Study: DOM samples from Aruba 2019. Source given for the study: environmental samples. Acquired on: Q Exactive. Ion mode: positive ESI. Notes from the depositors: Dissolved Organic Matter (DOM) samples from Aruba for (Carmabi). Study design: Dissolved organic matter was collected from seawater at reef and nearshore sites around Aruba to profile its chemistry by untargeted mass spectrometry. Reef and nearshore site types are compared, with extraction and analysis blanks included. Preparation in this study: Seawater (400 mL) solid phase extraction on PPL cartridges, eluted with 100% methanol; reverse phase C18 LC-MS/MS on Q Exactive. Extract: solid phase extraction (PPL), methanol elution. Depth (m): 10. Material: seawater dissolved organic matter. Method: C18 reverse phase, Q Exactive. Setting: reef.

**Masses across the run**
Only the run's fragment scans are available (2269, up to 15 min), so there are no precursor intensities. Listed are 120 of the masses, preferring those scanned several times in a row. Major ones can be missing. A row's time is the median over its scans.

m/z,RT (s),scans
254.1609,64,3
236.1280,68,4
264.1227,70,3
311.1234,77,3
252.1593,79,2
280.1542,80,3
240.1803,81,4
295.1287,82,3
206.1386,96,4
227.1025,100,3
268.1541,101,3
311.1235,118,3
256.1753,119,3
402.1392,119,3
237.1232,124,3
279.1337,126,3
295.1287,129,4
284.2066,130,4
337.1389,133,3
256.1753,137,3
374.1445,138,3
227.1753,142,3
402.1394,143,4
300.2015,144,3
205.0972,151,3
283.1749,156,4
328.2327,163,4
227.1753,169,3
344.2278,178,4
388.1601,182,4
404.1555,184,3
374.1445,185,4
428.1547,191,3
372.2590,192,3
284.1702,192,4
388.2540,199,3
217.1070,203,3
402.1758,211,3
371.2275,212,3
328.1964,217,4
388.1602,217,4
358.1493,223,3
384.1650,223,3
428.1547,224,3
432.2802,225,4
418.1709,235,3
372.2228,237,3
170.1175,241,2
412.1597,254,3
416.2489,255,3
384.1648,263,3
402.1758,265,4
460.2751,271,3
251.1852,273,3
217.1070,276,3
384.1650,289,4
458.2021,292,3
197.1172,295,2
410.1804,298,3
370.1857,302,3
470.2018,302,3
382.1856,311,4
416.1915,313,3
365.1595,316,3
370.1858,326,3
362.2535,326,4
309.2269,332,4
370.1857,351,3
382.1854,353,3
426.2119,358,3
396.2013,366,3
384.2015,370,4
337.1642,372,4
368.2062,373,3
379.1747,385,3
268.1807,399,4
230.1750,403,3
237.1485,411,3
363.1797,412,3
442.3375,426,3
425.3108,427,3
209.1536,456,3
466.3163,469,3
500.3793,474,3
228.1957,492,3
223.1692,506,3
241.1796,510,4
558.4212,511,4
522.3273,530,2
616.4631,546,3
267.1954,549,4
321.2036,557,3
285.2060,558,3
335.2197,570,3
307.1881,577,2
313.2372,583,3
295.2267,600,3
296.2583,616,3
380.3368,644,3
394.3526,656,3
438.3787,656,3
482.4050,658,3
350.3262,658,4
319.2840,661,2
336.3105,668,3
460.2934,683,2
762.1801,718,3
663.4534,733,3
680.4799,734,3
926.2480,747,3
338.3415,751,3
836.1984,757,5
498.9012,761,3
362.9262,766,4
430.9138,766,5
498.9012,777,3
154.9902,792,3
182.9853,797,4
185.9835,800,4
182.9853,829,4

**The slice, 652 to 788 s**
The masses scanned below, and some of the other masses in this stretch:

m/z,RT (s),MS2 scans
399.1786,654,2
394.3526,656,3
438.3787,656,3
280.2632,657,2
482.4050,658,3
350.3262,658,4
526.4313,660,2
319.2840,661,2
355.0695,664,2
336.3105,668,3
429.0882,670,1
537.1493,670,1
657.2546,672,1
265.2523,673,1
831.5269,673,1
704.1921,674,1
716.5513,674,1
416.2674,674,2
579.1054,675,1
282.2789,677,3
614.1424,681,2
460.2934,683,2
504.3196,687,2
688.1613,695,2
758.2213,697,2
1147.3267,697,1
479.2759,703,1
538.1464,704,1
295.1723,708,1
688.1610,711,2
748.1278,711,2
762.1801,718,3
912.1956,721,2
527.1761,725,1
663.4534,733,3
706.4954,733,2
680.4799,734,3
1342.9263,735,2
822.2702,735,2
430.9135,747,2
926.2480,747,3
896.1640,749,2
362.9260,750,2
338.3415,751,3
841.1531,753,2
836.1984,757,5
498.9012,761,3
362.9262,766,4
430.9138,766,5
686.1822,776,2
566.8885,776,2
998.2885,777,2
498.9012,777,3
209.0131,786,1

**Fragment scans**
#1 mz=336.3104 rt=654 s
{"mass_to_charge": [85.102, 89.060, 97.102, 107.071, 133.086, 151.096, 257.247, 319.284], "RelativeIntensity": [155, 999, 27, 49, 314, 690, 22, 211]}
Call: Mass differences fit NH3 to 319.284. Peaks explained: 319.284 C18H39O4+, 151.096 C6H15O4+, 107.071 C4H11O3+, 85.102 C6H13+. Likely Triethylene Glycol Monododecyl Ether, CCCCCCCCCCCCOCCOCCOCCO or a close isomer (C18H38O4, [M+NH4]+). Likely class: Organooxygen compounds.

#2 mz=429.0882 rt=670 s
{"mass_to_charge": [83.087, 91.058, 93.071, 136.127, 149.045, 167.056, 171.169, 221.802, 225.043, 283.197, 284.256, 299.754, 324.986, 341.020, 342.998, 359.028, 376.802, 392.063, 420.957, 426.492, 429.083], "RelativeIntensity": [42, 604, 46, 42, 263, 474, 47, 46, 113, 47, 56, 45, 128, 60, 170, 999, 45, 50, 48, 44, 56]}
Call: Likely siloxane background ion.

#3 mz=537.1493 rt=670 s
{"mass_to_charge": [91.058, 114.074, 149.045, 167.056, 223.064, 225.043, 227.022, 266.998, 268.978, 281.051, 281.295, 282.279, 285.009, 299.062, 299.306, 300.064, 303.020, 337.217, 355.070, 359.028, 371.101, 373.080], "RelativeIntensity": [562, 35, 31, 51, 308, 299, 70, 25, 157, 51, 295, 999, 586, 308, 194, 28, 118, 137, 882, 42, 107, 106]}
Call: Likely siloxane background ion.

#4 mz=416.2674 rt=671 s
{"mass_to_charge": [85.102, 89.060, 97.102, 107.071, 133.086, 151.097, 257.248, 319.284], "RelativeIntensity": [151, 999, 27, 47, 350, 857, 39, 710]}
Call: Fragment formulas: 319.284 C18H39O4+, 151.097 C6H15O4+, 133.086 C6H13O3+, 89.060 C4H9O2+. Likely 2-[2-(2-dodecoxyethoxy)ethoxy]ethyl hydrogen sulfate, CCCCCCCCCCCCOCCOCCOCCOS(=O)(=O)O or a close isomer (C18H38O7S, [M+NH4]+). Likely class: Organic sulfuric acids and derivatives.

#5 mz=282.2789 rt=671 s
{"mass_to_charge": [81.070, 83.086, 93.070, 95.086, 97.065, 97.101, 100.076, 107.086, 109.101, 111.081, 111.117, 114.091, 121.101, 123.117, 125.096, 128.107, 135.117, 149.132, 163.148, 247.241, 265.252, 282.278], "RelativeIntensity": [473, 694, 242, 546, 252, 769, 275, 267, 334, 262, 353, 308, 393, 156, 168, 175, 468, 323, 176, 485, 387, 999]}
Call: Mass differences fit NH3 to 265.252, H2O + NH3 to 247.241. Peaks explained: 97.101 C7H13+, 95.086 C7H11+, 83.086 C6H11+. A weak lead: FA 18:1 amide, C18H35NO, [M+H]+.

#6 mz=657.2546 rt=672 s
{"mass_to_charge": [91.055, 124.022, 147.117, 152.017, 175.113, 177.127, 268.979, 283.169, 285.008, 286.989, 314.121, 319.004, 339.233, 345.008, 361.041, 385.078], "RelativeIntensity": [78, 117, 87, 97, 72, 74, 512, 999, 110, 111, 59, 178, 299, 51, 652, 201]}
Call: Low-mass fragments fit 147.117 C11H15+, 91.055 C7H7+. Formula: undetermined. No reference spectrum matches.

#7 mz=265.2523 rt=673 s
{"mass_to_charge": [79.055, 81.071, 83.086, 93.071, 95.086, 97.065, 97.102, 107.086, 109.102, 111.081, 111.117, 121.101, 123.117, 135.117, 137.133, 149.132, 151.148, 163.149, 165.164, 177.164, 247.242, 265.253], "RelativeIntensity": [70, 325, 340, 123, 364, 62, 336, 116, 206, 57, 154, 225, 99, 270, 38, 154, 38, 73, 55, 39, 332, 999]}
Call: Comes out with scan 5, and together they fit one molecule, C18H35NO, as [M+H]+ there and [M+H-NH3]+ here. So this ion is probably C18H33O+.

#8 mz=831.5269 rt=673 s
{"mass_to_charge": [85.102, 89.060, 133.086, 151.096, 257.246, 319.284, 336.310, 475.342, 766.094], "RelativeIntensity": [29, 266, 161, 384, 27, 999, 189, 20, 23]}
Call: Low-mass fragments fit 133.086 C6H13O3+, 89.060 C4H9O2+. Commonly read as 133.086 (polyethylene glycol unit), 89.060 (polyethylene glycol unit), though other structures fit. Formula: undetermined. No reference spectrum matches.

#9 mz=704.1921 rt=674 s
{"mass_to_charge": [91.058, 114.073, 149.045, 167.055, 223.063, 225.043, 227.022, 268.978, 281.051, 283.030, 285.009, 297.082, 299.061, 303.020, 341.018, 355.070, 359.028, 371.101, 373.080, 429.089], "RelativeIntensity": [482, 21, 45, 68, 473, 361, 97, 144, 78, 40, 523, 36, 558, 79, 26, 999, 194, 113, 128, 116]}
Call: Likely siloxane background ion.

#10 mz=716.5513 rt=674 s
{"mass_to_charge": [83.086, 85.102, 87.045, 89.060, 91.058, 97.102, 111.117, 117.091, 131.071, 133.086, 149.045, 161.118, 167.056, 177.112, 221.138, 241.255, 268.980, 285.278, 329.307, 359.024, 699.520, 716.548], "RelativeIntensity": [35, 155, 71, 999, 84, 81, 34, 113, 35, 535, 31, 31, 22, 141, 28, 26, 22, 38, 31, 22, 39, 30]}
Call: Peaks explained: 177.112 C8H17O4+, 133.086 C6H13O3+, 89.060 C4H9O2+, 85.102 C6H13+. Tentatively CCCCCCCCCCCCCCOCCOCCOCCOCCOCCOCCOCCOCCOCCOCCOCCO or a related isomer (C36H74O12, [M+NH4]+). Likely class: Organooxygen compounds.

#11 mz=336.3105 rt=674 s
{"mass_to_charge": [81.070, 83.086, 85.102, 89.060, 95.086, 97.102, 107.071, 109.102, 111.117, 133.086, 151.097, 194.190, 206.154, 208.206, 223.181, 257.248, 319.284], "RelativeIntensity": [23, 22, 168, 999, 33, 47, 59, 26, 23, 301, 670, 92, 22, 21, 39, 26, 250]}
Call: Mass differences fit NH3 to 319.284. Peaks explained: 319.284 C18H39O4+, 151.097 C6H15O4+. Likely Triethylene Glycol Monododecyl Ether, CCCCCCCCCCCCOCCOCCOCCO or a close isomer (C18H38O4, [M+NH4]+). Likely class: Organooxygen compounds.

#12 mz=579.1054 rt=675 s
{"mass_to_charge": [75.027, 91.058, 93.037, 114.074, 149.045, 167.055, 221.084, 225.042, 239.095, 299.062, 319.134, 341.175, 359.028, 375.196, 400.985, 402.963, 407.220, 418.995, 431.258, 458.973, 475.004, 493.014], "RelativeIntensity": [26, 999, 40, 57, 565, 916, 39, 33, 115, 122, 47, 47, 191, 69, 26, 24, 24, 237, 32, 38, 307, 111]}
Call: Likely siloxane background ion.

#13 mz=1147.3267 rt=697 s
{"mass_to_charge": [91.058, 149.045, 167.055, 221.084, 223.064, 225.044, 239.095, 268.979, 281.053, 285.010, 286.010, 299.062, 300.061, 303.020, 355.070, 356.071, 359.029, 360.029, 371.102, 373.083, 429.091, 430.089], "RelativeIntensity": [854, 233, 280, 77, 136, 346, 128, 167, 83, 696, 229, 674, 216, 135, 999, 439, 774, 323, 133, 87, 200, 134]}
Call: Likely siloxane background ion.

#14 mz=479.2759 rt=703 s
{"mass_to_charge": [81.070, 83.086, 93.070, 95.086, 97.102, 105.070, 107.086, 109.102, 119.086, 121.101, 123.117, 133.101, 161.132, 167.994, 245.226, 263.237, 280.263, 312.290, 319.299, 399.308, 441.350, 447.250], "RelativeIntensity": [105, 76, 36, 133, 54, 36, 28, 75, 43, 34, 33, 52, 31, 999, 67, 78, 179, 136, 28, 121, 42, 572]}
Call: Mass differences fit CH4O to 447.250. Low-mass fragments fit 109.102 C8H13+, 97.102 C7H13+, 95.086 C7H11+, 83.086 C6H11+, 81.070 C6H9+. Formula: undetermined. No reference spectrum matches.

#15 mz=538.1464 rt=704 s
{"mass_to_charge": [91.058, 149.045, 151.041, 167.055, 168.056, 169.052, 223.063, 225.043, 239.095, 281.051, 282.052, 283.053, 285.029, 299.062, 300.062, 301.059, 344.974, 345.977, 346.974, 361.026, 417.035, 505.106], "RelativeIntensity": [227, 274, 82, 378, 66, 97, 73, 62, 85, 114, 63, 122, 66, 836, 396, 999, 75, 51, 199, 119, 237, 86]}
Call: Low-mass fragments fit 168.056 C10H6N3+, 149.045 C5H9O5+. Formula: undetermined. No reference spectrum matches.

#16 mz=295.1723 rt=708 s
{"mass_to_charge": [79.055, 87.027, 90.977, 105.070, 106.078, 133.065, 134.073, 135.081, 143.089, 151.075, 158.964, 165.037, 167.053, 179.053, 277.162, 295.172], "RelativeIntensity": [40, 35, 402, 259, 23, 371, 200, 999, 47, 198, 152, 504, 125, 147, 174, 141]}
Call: Mass differences fit H2O to 277.162. Assigned ions: 165.037 C9H9OS+, 135.081 C9H11O+. Best ion formula, uncertain: C17H27O2S+.

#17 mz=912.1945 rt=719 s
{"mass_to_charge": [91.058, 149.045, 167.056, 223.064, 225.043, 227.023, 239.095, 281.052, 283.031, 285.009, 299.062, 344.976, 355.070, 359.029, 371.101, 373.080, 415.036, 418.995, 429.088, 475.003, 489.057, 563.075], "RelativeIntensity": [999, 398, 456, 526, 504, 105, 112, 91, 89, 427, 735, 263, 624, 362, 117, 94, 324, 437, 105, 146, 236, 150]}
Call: Likely siloxane background ion.

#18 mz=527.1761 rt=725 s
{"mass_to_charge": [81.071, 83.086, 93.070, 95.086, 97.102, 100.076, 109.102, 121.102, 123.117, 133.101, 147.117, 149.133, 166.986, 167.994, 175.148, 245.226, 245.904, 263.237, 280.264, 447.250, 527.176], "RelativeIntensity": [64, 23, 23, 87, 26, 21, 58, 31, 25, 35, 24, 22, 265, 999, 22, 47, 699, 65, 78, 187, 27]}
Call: Low-mass fragments fit 109.102 C8H13+, 95.086 C7H11+. Formula: undetermined. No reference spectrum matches.

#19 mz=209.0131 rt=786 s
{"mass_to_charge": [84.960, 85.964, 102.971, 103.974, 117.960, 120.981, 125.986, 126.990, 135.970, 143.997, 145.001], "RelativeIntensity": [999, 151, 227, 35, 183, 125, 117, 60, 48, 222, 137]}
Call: Likely inorganic or metal-containing ion.

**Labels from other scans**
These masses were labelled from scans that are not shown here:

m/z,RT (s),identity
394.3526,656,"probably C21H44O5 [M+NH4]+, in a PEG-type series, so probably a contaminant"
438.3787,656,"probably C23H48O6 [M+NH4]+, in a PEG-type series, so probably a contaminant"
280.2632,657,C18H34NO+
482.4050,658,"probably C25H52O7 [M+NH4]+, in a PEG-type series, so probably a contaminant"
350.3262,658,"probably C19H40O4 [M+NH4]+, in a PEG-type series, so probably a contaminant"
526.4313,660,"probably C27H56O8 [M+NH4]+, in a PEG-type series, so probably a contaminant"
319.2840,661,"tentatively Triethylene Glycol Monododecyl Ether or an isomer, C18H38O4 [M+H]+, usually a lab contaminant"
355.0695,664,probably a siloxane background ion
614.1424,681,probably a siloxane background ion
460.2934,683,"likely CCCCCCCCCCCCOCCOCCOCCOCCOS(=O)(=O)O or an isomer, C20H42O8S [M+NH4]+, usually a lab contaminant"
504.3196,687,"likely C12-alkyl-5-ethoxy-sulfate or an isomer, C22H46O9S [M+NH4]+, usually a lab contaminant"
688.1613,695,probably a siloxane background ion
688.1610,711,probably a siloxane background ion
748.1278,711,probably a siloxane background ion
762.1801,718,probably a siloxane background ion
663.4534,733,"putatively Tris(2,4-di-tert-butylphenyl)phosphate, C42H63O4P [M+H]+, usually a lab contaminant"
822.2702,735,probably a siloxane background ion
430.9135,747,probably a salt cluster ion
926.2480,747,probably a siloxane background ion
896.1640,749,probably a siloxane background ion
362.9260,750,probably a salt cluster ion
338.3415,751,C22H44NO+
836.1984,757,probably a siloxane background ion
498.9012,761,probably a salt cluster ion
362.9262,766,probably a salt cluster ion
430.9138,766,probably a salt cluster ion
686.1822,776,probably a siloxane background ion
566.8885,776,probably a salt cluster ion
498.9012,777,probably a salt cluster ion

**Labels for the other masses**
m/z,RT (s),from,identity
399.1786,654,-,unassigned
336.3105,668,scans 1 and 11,"likely Triethylene Glycol Monododecyl Ether or an isomer, C18H38O4 [M+NH4]+, usually a lab contaminant"
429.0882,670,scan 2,probably a siloxane background ion
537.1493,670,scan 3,probably a siloxane background ion
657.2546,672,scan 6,unassigned
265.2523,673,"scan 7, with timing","probably [M+H-NH3]+ of the molecule that gives 282.2789 (tentatively FA 18:1 amide), usually a lab contaminant"
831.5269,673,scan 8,unassigned
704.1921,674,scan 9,probably a siloxane background ion
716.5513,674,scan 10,"tentatively CCCCCCCCCCCCCCOCCOCCOCCOCCOCCOCCOCCOCCOCCOCCOCCO or an isomer, C36H74O12 [M+NH4]+, usually a lab contaminant"
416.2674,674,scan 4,"likely 2-[2-(2-dodecoxyethoxy)ethoxy]ethyl hydrogen sulfate or an isomer, C18H38O7S [M+NH4]+, usually a lab contaminant"
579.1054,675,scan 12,probably a siloxane background ion
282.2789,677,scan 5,"tentatively FA 18:1 amide, C18H35NO [M+H]+, usually a lab contaminant"
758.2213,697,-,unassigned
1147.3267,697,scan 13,probably a siloxane background ion
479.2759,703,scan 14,unassigned
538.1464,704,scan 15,unassigned
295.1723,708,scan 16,tentatively C17H27O2S+
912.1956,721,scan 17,probably a siloxane background ion
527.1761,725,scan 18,unassigned
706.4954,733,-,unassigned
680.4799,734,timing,"probably [M+NH4]+ of the molecule that gives 663.4534 (putatively Tris(2,4-di-tert-butylphenyl)phosphate), usually a lab contaminant"
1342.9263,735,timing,"probably [2M+NH4]+ of the molecule that gives 663.4534 (putatively Tris(2,4-di-tert-butylphenyl)phosphate), usually a lab contaminant"
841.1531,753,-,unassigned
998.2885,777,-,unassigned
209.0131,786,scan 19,probably an inorganic or metal-containing ion

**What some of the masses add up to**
- At 677 s, 2 masses probably come from one molecule, tentatively FA 18:1 amide (C18H35NO), usually a lab contaminant: 282.2789 [M+H]+ and 265.2523 [M+H-NH3]+.
- At 733 s, 3 masses probably come from one molecule, putatively Tris(2,4-di-tert-butylphenyl)phosphate (C42H63O4P), usually a lab contaminant: 663.4534 [M+H]+, 680.4799 [M+NH4]+ and 1342.9263 [2M+NH4]+.